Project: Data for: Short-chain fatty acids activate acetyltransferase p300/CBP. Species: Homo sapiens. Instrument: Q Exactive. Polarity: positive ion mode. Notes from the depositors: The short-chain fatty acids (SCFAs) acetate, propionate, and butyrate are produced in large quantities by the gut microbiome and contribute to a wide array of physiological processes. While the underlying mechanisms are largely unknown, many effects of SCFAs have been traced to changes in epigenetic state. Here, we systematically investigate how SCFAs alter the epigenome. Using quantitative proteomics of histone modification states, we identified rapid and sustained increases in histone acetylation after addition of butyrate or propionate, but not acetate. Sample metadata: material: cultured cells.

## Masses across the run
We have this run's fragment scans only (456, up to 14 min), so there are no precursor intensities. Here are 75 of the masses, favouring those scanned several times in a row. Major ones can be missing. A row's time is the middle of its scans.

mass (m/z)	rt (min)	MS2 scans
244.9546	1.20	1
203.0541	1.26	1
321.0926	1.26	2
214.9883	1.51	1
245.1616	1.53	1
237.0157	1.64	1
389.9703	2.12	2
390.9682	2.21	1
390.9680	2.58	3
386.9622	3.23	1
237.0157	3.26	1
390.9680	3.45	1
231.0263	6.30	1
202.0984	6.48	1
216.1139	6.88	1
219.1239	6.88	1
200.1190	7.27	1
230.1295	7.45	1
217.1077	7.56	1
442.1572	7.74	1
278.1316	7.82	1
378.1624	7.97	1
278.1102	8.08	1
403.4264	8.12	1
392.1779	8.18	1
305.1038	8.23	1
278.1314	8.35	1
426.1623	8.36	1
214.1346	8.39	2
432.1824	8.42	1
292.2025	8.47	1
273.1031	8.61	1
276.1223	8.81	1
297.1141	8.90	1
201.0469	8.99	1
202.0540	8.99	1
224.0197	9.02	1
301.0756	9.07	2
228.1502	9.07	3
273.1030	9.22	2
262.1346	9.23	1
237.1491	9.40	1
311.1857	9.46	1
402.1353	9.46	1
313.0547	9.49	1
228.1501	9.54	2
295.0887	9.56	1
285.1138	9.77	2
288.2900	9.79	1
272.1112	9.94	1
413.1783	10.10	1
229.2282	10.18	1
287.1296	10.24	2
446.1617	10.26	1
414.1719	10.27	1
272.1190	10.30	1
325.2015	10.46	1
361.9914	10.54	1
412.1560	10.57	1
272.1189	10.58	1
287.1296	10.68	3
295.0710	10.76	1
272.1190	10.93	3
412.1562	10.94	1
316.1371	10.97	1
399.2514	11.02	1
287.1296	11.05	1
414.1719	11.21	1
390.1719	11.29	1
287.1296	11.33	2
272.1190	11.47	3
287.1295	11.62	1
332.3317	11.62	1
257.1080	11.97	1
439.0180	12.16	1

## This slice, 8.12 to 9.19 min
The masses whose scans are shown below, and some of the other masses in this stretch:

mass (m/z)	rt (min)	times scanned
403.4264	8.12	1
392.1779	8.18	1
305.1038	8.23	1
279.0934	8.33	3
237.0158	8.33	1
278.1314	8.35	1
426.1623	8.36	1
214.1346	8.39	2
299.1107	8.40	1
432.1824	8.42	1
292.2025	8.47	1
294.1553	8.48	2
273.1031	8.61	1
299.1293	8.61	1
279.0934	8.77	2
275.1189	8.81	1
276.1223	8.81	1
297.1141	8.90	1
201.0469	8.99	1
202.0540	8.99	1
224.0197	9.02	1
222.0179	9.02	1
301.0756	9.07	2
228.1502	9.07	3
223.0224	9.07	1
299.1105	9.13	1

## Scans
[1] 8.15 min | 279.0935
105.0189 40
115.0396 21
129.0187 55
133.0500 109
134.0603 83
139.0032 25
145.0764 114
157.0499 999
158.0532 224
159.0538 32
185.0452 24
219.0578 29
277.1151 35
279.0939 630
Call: Tentative composition C18H16OP+. Some main peaks are unassigned, so the spectrum may be mixed.

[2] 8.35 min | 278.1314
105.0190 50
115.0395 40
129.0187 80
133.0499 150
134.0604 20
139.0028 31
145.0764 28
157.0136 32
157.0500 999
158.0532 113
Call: [M+H]+ of C12H20O7; best candidate, uncertain: Triethyl citrate, CCOC(=O)CC(O)(CC(=O)OCC)C(=O)OCC. The selected precursor is its M+1 isotope peak.

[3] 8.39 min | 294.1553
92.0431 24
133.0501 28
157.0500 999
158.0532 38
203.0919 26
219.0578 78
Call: [M+NH4]+ of C12H20O7, probably Triethyl citrate, CCOC(=O)CC(O)(CC(=O)OCC)C(=O)OCC. Class: Carboxylic acids and derivatives.
Ranked candidates for C12H20O7 [M+NH4]+:
  Triethyl citrate, CCOC(=O)CC(O)(CC(=O)OCC)C(=O)OCC (0.86)
  other (0.14)

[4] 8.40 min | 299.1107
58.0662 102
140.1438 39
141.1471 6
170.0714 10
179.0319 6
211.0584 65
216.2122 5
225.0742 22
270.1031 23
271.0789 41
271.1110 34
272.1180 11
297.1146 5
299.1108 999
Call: The ion is C12H20NaO7+.

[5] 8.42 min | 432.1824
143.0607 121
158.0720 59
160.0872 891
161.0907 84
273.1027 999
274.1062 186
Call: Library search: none. Candidate ion formulas, none certain: C19H26N7O3S+, score 0.18. By mass alone: 160.0872 C9H10N3+, 158.0720 C9H8N3+, 143.0607 C9H7N2+.

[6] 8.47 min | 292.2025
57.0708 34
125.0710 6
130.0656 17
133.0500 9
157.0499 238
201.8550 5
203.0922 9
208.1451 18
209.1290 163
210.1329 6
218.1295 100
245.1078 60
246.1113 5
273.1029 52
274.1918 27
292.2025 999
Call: C16H26N3O2+; most likely C16H25N3O2 as [M+H]+. No structure assigned.

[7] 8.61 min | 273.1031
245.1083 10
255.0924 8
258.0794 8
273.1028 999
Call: C18H13N2O+; most likely C18H12N2O as [M+H]+. No structure assigned.
Ranked candidates for C18H12N2O [M+H]+:
  5,7-dihydroindolo[2,3-b]carbazol-6-ol, Oc1c2[nH]c3ccccc3c2cc2c1[nH]c1ccccc12 (0.24)
  11,12-dihydroindolo[2,3-a]carbazol-5-ol, Oc1cc2c3ccccc3[nH]c2c2[nH]c3ccccc3c12 (0.22)
  O=C1C2=C3Nc4ccccc4C3C=CN2c2ccccc21 (0.14)
  3-(quinolin-8-ylmethylidene)-1H-indol-2-one, O=C1Nc2ccccc2C1=Cc1cccc2cccnc12 (0.05)
  other (0.35)
Peaks:
  m/z 273.1028 C18H13N2O+ (precursor)
  m/z 258.0794 C17H10N2O+•
  m/z 255.0924 C18H11N2+ (loss of H2O)
  m/z 245.1083 C17H13N2+ (loss of CO)

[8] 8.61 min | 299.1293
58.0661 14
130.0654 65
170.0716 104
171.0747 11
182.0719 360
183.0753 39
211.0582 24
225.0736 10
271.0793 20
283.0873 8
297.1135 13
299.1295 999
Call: Tentative composition C19H15N4+.
Peaks:
  m/z 299.1295 C19H15N4+ (precursor)
  m/z 182.0719 C11H8N3+ (loss of C8H7N)
  m/z 170.0716 C10H8N3+ (loss of C9H7N)
  m/z 130.0654 C9H8N+ (loss of C10H7N3)

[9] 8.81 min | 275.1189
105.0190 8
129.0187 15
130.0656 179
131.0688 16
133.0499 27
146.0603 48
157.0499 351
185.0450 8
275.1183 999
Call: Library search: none. No confident formula. By mass alone: 130.0656 C9H8N+.

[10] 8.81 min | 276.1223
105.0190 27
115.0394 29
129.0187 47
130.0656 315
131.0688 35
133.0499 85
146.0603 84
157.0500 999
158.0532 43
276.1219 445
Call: Tentative composition C13H19NNaO4+.
Peaks:
  m/z 276.1219 C13H19NNaO4+ (precursor)
  m/z 146.0603 C9H8NO+
  m/z 130.0656 C9H8N+

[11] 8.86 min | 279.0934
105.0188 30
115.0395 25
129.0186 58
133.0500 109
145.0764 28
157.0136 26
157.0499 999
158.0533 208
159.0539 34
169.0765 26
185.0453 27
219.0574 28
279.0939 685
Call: Tentative composition C18H16OP+. Some main peaks are unassigned, so the spectrum may be mixed.

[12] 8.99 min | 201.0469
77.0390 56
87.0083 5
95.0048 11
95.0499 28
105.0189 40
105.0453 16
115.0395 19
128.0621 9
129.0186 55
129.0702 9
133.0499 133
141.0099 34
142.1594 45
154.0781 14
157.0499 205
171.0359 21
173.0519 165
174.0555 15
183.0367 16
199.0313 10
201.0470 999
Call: Tentative composition C12H10OP+. This scan alone may not settle the call.

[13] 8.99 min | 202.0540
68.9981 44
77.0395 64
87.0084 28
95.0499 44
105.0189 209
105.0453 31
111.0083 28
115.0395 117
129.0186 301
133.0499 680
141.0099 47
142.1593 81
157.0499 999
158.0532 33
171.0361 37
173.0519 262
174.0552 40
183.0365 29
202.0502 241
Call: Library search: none. No confident formula. By mass alone: 115.0395 C5H7O3+.

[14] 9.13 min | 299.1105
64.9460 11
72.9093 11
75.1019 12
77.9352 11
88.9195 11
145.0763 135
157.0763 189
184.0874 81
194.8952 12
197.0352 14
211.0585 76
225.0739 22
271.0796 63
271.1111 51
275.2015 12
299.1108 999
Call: Tentative composition C12H20NaO7+.

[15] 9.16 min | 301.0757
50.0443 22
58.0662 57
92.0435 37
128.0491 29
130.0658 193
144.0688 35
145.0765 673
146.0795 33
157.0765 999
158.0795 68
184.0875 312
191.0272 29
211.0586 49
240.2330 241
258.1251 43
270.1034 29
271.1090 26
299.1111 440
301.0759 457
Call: Tentative composition C18H15NaOP+. Another ion of the same compound would help confirm this.

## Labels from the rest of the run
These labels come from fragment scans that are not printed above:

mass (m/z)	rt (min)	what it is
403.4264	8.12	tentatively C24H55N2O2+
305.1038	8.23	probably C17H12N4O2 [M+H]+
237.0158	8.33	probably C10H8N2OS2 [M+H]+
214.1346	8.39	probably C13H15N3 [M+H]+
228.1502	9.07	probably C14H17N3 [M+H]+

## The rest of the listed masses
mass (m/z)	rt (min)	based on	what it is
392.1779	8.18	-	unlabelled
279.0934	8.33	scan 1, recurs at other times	tentatively C18H16OP+ (the spectrum may be mixed) (perhaps background, or a peak's tail)
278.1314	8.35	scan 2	perhaps an isotope peak of C12H21O7+
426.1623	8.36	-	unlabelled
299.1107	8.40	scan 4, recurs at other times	probably C12H20NaO7+ (perhaps background, or a peak's tail)
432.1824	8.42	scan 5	unlabelled
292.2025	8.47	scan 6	probably C16H25N3O2 [M+H]+
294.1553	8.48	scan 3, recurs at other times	likely Triethyl citrate, C12H20O7 [M+NH4]+, usually a lab contaminant (perhaps background, or a peak's tail)
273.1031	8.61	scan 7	probably C18H12N2O [M+H]+
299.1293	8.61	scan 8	tentatively C19H15N4+
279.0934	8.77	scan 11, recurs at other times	tentatively C18H16OP+ (the spectrum may be mixed) (perhaps background, or a peak's tail)
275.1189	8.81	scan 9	unlabelled
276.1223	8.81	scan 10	tentatively C13H19NNaO4+
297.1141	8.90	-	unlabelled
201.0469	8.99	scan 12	tentatively C12H10OP+
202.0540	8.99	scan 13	unlabelled
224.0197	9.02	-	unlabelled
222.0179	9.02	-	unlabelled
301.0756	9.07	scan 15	tentatively C18H15NaOP+
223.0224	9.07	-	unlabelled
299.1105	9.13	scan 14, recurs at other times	tentatively C12H20NaO7+ (perhaps background, or a peak's tail)